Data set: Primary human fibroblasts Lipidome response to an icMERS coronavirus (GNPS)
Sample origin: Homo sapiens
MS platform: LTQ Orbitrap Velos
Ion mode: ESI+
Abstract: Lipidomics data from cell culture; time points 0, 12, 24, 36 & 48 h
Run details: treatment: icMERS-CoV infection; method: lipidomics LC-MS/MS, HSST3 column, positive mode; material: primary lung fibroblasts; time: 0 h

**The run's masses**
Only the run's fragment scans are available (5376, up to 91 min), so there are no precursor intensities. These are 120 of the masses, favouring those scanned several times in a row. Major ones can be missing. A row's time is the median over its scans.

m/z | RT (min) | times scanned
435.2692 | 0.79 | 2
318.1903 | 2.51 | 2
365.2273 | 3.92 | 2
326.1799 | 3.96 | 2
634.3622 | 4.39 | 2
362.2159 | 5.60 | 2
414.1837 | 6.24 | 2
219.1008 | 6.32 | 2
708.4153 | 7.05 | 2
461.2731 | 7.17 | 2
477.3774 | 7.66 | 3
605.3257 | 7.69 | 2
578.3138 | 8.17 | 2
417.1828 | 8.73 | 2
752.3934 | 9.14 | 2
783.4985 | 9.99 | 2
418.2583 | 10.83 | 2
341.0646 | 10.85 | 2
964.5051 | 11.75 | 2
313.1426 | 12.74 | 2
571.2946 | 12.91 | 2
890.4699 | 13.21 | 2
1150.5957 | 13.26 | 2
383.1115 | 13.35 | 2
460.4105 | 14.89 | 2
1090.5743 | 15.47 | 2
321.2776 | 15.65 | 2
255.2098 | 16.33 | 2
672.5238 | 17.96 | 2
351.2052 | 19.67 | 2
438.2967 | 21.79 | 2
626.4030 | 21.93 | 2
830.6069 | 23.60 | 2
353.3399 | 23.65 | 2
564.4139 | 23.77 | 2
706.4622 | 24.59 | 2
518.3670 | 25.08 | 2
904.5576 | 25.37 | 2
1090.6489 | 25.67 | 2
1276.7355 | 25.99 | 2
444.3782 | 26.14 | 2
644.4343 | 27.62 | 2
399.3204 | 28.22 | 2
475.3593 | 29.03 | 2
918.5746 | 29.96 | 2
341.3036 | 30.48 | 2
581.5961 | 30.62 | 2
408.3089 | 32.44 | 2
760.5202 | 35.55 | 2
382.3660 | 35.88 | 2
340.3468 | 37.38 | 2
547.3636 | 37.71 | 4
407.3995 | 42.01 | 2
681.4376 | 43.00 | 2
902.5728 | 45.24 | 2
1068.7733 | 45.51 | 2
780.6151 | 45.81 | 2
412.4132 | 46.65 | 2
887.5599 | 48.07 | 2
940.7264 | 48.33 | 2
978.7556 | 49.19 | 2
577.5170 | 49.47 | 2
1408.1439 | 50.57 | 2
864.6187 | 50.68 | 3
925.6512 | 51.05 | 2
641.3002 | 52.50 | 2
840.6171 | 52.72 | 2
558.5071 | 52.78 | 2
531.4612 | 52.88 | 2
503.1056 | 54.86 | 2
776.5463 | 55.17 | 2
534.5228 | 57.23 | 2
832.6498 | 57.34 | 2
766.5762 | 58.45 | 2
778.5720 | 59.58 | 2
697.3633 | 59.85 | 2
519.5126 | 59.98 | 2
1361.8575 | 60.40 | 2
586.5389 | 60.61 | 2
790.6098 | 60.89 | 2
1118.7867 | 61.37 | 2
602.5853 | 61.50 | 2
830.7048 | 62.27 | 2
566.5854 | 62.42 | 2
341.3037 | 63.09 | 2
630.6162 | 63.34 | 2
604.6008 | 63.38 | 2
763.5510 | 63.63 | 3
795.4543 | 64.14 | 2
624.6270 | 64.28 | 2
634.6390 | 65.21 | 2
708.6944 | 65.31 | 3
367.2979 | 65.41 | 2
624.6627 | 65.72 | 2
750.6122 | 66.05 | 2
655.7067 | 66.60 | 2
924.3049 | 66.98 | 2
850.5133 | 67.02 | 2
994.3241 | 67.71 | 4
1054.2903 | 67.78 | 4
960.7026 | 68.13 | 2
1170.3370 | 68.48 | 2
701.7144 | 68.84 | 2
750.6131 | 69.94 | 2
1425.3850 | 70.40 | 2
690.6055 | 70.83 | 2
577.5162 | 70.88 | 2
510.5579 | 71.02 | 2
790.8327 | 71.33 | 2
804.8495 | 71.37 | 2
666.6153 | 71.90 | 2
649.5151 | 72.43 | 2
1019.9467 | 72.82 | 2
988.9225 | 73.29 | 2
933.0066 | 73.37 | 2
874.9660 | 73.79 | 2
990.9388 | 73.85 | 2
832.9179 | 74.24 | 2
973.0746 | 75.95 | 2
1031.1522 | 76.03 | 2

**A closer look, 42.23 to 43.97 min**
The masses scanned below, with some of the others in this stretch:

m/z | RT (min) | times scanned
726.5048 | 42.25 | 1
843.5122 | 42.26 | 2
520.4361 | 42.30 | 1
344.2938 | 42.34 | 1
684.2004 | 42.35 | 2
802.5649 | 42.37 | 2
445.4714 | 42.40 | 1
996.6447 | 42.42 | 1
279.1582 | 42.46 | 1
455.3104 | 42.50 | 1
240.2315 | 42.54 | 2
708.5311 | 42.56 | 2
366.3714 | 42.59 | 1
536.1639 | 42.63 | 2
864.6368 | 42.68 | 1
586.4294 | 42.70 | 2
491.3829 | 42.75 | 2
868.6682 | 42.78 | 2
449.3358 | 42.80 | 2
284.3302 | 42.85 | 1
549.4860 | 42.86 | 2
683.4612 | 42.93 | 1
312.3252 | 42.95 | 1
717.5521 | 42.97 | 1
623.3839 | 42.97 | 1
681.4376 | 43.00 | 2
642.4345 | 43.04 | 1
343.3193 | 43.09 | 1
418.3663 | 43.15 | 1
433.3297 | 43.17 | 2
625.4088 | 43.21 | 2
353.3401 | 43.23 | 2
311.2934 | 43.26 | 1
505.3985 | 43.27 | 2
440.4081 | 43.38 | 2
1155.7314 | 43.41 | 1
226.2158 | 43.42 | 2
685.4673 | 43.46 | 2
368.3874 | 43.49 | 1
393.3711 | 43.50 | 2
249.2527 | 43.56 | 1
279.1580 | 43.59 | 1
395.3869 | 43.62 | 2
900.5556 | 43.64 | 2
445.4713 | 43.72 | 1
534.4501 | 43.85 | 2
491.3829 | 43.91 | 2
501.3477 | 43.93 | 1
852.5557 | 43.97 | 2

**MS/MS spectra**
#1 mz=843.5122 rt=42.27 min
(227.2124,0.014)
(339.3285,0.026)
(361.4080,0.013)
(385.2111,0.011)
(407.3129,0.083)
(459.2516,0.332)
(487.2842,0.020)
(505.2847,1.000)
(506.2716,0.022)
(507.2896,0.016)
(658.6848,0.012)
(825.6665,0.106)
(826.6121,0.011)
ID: Ion formula probably C46H77NaO10P+.
Annotated peaks: 459.2516 = C30H35O4+; 505.2847 = C30H43NaO3P+

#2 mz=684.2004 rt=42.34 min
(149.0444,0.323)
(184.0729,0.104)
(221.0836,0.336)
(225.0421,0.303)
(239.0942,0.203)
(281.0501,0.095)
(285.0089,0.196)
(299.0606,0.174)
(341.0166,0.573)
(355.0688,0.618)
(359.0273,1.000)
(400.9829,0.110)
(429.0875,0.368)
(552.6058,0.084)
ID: Reads as siloxane background ion.

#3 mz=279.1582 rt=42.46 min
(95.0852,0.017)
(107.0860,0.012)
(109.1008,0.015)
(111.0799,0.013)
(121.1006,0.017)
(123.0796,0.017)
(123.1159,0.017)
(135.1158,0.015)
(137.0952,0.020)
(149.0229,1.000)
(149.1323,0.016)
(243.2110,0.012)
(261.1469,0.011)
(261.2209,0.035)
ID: Level 2: Dibutyl phthalate | C16H22O4 | [M+H]+ | CCCCOC(=O)c1ccccc1C(=O)OCCCC No standard was run, so an isomer is possible.
Annotated peaks: 95.0852 = C7H11+; 109.1008 = C8H13+; 121.1006 = C9H13+; 123.0796 = C8H11O+; 123.1159 = C9H15+; 135.1158 = C10H15+; 137.0952 = C9H13O+; 149.0229 = C8H5O3+

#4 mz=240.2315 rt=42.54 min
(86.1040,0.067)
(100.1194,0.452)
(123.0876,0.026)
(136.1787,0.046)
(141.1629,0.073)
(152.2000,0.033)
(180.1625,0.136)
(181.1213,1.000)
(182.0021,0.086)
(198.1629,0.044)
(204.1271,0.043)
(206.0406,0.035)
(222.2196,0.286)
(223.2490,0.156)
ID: Ion formula probably C15H30NO+. Some main peaks are unassigned, so the spectrum may be mixed.

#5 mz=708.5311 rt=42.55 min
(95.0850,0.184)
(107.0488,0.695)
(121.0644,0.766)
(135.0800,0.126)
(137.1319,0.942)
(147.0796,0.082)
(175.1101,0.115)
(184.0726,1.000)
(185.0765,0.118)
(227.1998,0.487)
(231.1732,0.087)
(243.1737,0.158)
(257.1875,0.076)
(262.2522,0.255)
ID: Fragments with one fitting formula: 137.1319 C10H17+, 135.0800 C9H11O+, 121.0644 C8H9O+, 107.0488 C7H7O+, 95.0850 C7H11+. No confident formula. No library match.

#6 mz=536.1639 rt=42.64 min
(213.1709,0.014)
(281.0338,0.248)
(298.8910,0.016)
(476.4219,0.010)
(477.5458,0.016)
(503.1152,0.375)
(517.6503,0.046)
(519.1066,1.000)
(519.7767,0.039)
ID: Reads as siloxane background ion. A better scan would help confirm this.

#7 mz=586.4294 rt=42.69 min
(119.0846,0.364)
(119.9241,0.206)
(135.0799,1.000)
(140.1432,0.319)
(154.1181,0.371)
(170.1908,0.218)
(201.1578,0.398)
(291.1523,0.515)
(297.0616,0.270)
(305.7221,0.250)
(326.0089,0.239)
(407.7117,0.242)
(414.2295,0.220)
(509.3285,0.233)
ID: Fragments with one fitting formula: 140.1432 C9H18N+, 135.0799 C9H11O+, 119.0846 C9H11+. No confident formula. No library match.

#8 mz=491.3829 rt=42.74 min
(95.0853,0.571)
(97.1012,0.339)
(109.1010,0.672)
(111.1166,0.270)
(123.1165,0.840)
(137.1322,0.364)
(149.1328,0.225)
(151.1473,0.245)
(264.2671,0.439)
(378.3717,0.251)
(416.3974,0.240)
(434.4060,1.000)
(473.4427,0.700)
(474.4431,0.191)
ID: Fragments with one fitting formula: 151.1473 C11H19+, 149.1328 C11H17+, 137.1322 C10H17+, 123.1165 C9H15+, 111.1166 C8H15+, 109.1010 C8H13+, 97.1012 C7H13+, 95.0853 C7H11+. No confident formula. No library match.

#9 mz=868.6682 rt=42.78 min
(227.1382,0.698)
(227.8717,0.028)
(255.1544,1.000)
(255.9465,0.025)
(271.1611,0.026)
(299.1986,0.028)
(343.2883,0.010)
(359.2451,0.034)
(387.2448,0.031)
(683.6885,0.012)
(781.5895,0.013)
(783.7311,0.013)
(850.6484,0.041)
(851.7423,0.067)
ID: Ion formula C46H94NO13+; adduct and structure open. A better scan would help confirm this. Some main peaks are unassigned, so the spectrum may be mixed.

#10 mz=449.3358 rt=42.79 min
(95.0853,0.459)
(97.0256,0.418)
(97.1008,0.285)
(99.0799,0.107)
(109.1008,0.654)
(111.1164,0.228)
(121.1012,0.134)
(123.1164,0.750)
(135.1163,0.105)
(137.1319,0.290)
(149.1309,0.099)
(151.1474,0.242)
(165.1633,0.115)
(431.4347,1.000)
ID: Fragments with one fitting formula: 165.1633 C12H21+, 151.1474 C11H19+, 137.1319 C10H17+, 135.1163 C10H15+, 123.1164 C9H15+, 121.1012 C9H13+, 111.1164 C8H15+, 109.1008 C8H13+, 97.1008 C7H13+, 95.0853 C7H11+. No confident formula. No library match.

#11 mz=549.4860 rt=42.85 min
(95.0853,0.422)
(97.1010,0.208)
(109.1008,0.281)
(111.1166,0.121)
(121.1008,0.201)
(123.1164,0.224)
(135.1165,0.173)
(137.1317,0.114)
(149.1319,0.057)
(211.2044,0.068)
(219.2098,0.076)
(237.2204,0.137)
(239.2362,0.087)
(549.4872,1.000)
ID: Ion formula C35H65O4+; adduct and structure open.
Annotated peaks: 95.0853 = C7H11+; 97.1010 = C7H13+; 109.1008 = C8H13+; 111.1166 = C8H15+; 121.1008 = C9H13+; 123.1164 = C9H15+; 135.1165 = C10H15+; 137.1317 = C10H17+; 149.1319 = C11H17+; 211.2044 = C14H27O+; 219.2098 = C16H27+; 237.2204 = C16H29O+; 239.2362 = C16H31O+; 549.4872 = C35H65O4+ precursor

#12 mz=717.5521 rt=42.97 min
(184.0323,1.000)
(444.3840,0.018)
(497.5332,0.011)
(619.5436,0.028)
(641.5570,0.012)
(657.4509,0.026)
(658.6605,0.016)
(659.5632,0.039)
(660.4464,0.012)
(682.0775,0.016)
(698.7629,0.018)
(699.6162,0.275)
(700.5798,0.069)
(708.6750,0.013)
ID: Tentative formulas, best first: C39H78N2O7P+ 0.11. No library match.

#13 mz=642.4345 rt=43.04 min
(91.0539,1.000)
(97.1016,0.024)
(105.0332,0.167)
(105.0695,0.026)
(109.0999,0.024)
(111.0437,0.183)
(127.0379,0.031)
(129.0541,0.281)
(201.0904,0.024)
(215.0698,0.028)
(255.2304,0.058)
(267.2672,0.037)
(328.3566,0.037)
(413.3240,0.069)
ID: C38H60NO7+; most likely C38H56O7 as [M+NH4]+. No structure assigned.
Ranked candidates for C38H56O7 [M+NH4]+: 0.07 CCCCCCCCCCCCCCCCCC(=O)OCC(O)C1OC(c2ccccc2)OC2COC(c3ccccc3)OC21; 0.04 CC(C)CCCCCCCCCCCCCCC(=O)OCC(O)C1OC(c2ccccc2)OC2COC(c3ccccc3)OC21; 0.89 something else
Annotated peaks: 91.0539 = C7H7+; 105.0332 = C7H5O+; 111.0437 = C6H7O2+; 129.0541 = C6H9O3+; 255.2304 = C16H31O2+; 413.3240 = C24H45O5+

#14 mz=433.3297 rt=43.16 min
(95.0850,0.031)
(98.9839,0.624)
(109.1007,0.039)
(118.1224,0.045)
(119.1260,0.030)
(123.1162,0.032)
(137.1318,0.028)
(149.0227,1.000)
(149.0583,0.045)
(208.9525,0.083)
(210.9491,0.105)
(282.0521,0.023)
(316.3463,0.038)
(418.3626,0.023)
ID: Ion formula probably C27H45O4+.
Ranked candidates for C27H44O4 [M+H]+: 0.16 2-O-decyl 1-O-nonyl benzene-1,2-dicarboxylate, CCCCCCCCCCOC(=O)c1ccccc1C(=O)OCCCCCCCCC; 0.84 something else
Annotated peaks: 149.0227 = C8H5O3+

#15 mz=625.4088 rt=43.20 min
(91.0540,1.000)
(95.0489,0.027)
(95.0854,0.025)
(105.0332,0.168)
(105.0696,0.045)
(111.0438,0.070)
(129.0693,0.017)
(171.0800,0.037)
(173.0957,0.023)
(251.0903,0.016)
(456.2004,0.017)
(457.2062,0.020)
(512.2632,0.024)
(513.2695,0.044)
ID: Fragments with one fitting formula: 111.0438 C6H7O2+, 91.0540 C7H7+. Possible markers: 91.0540 (benzyl or tropylium). Tentative formulas, best first: C38H57O7+ 0.25. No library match.

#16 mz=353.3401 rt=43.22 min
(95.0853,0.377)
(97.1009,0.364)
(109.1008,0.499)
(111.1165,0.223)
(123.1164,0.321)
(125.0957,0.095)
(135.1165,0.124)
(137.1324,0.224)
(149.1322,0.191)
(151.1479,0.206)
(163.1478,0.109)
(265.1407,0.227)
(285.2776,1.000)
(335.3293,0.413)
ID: C23H45O2+; most likely C23H44O2 as [M+H]+. No structure assigned.
Annotated peaks: 95.0853 = C7H11+; 97.1009 = C7H13+; 109.1008 = C8H13+; 111.1165 = C8H15+; 123.1164 = C9H15+; 125.0957 = C8H13O+; 135.1165 = C10H15+; 137.1324 = C10H17+; 149.1322 = C11H17+; 151.1479 = C11H19+; 163.1478 = C12H19+; 285.2776 = C18H37O2+ loss of C5H8; 335.3293 = C23H43O+ loss of H2O

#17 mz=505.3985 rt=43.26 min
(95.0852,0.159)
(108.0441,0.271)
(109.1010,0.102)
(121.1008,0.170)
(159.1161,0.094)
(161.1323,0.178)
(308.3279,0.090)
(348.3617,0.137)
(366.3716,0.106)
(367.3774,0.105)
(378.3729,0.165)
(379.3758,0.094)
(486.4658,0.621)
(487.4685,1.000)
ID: Fragments with one fitting formula: 161.1323 C12H17+, 159.1161 C12H15+, 121.1008 C9H13+, 109.1010 C8H13+, 108.0441 C6H6NO+, 95.0852 C7H11+. No confident formula. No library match.

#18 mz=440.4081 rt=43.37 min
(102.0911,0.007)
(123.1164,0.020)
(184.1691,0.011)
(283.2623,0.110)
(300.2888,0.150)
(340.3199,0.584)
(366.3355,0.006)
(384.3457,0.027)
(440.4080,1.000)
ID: C27H54NO3+; most likely C27H53NO3 as [M+H]+. No structure assigned.
Ranked candidates for C27H53NO3 [M+H]+: 0.20 CCCCCCCCCCCCCCCC(=O)OCCN1C(C)(C)CC(O)CC1(C)C (in silico); 0.80 something else
Annotated peaks: 283.2623 = C18H35O2+; 300.2888 = C18H38NO2+; 340.3199 = C21H42NO2+; 384.3457 = C23H46NO3+ loss of C4H8; 440.4080 = C27H54NO3+ precursor

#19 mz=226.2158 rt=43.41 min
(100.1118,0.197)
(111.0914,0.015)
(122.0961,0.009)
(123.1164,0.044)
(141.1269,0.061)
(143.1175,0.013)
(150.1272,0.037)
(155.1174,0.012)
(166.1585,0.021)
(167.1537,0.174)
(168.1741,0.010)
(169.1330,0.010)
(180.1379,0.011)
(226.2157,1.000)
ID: Ion formula probably C14H28NO+. A better scan would help confirm this.
Annotated peaks: 100.1118 = C6H14N+; 122.0961 = C8H12N+; 123.1164 = C9H15+; 141.1269 = C9H17O+ loss of C5H11N; 166.1585 = C11H20N+ loss of C3H8O; 168.1741 = C11H22N+ loss of C3H6O; 226.2157 = C14H28NO+ precursor

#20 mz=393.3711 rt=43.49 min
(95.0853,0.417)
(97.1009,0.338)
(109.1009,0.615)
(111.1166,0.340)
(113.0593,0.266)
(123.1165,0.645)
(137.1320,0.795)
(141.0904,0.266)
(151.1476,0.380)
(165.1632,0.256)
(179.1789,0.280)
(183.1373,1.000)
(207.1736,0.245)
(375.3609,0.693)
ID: Ion formula probably C26H49O2+.
Annotated peaks: 95.0853 = C7H11+; 97.1009 = C7H13+; 109.1009 = C8H13+; 111.1166 = C8H15+; 113.0593 = C6H9O2+; 123.1165 = C9H15+; 137.1320 = C10H17+; 141.0904 = C8H13O2+; 151.1476 = C11H19+; 165.1632 = C12H21+; 179.1789 = C13H23+; 183.1373 = C11H19O2+; 207.1736 = C14H23O+; 375.3609 = C26H47O+ loss of H2O

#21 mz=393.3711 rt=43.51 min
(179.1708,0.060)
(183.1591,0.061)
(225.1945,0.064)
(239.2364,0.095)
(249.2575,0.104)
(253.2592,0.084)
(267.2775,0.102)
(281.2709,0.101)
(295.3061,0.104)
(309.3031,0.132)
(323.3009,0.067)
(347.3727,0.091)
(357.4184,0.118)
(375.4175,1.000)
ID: Ion formula probably C26H49O2+. A better scan would help confirm this. Some main peaks are unassigned, so the spectrum may be mixed.

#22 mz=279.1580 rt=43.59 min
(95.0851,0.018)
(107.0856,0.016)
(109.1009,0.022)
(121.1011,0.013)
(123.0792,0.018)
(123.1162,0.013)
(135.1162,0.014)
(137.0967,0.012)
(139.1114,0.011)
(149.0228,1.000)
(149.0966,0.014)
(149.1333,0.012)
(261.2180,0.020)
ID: Neutral formula C16H22O4 ([M+H]+); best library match Dibutyl phthalate, SMILES CCCCOC(=O)c1ccccc1C(=O)OCCCC. No standard was run, so an isomer is possible.
Annotated peaks: 95.0851 = C7H11+; 109.1009 = C8H13+; 121.1011 = C9H13+; 123.0792 = C8H11O+; 123.1162 = C9H15+; 135.1162 = C10H15+; 137.0967 = C9H13O+; 139.1114 = C9H15O+; 149.0228 = C8H5O3+

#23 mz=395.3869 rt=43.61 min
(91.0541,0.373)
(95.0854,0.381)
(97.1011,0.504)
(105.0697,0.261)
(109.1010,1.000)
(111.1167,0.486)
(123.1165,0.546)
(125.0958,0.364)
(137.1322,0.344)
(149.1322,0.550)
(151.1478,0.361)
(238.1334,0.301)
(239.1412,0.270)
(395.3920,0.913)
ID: Ion formula C26H51O2+; adduct and structure open.
Annotated peaks: 91.0541 = C7H7+; 95.0854 = C7H11+; 97.1011 = C7H13+; 105.0697 = C8H9+; 109.1010 = C8H13+; 111.1167 = C8H15+; 123.1165 = C9H15+; 125.0958 = C8H13O+; 137.1322 = C10H17+; 149.1322 = C11H17+; 151.1478 = C11H19+; 395.3920 = C26H51O2+ precursor

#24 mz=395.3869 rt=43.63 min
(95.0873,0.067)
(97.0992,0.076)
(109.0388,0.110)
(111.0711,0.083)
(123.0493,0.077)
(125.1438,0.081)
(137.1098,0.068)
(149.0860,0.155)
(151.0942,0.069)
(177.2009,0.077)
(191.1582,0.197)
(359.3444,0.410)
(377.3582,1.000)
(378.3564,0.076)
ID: Ion formula C26H51O2+; adduct and structure open. A better scan would help confirm this. Some main peaks are unassigned, so the spectrum may be mixed.

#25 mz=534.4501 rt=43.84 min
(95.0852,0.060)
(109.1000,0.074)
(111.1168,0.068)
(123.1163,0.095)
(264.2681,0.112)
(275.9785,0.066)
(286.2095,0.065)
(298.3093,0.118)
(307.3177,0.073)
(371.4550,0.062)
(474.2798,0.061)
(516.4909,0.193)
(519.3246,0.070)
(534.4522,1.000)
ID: Ion formula probably C33H60NO4+.

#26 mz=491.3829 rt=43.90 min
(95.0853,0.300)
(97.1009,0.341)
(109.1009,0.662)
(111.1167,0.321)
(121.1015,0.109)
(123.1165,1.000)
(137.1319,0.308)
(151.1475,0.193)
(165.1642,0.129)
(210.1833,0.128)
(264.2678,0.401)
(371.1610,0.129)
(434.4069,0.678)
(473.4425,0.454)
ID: Fragments with one fitting formula: 151.1475 C11H19+, 137.1319 C10H17+, 123.1165 C9H15+, 121.1015 C9H13+, 111.1167 C8H15+, 109.1009 C8H13+, 97.1009 C7H13+, 95.0853 C7H11+. No confident formula. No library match.

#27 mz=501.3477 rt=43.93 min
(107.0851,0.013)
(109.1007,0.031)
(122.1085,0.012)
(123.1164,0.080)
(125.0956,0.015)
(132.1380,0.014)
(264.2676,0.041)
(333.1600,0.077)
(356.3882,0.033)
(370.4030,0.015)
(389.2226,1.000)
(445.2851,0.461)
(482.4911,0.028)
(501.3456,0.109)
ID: C31H50O3P+; most likely C31H49O3P as [M+H]+. No structure assigned.
Annotated peaks: 123.1164 = C9H15+; 333.1600 = C19H26O3P+; 389.2226 = C23H34O3P+; 445.2851 = C27H42O3P+ loss of C4H8; 501.3456 = C31H50O3P+ precursor

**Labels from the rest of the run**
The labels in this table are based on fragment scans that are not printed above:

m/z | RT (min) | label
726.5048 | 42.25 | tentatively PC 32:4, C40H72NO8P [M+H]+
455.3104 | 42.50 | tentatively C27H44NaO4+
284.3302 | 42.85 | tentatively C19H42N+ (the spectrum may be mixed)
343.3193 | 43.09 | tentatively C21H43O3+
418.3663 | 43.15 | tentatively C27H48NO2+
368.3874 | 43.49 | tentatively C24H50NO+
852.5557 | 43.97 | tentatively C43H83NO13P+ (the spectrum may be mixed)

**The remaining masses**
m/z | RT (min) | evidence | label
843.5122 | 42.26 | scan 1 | tentatively C46H77NaO10P+
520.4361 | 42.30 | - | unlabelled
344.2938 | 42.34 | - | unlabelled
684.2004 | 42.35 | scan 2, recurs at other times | probably a siloxane background ion (perhaps background, or a peak's tail)
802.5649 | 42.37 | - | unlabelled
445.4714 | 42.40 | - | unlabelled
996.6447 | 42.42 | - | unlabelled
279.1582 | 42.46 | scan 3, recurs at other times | putatively Dibutyl phthalate or an isomer, C16H22O4 [M+H]+, usually a lab contaminant (perhaps background, or a peak's tail)
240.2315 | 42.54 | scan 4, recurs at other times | tentatively C15H30NO+ (the spectrum may be mixed) (perhaps background, or a peak's tail)
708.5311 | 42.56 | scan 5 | unlabelled
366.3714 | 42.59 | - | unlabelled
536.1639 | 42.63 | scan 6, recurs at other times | probably a siloxane background ion (perhaps background, or a peak's tail)
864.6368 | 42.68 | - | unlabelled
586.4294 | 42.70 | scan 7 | unlabelled
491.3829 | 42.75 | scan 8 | unlabelled
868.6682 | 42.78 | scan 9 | probably C46H94NO13+ (the spectrum may be mixed)
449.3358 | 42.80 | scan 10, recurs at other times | unlabelled (perhaps background, or a peak's tail)
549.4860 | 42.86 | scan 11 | C35H65O4+
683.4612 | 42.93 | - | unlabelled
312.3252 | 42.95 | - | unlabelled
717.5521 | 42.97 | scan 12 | unlabelled
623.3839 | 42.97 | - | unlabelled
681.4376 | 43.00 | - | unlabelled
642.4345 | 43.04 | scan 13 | probably C38H56O7 [M+NH4]+
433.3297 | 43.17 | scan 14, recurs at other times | tentatively C27H45O4+ (perhaps background, or a peak's tail)
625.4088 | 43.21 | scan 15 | unlabelled
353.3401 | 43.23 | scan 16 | probably C23H44O2 [M+H]+
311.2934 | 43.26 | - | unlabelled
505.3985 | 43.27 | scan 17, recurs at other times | unlabelled (perhaps background, or a peak's tail)
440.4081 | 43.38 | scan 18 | probably C27H53NO3 [M+H]+
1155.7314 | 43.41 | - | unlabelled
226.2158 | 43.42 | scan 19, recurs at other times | tentatively C14H28NO+ (perhaps background, or a peak's tail)
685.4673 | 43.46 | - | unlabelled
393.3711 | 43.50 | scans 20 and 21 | tentatively C26H49O2+
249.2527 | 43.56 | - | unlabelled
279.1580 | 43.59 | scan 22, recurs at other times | putatively Dibutyl phthalate or an isomer, C16H22O4 [M+H]+, usually a lab contaminant (perhaps background, or a peak's tail)
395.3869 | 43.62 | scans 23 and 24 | C26H51O2+
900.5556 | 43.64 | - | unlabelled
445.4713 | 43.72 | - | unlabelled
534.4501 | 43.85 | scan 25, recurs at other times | tentatively C33H60NO4+ (perhaps background, or a peak's tail)
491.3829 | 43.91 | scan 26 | unlabelled
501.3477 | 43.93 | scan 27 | probably C31H49O3P [M+H]+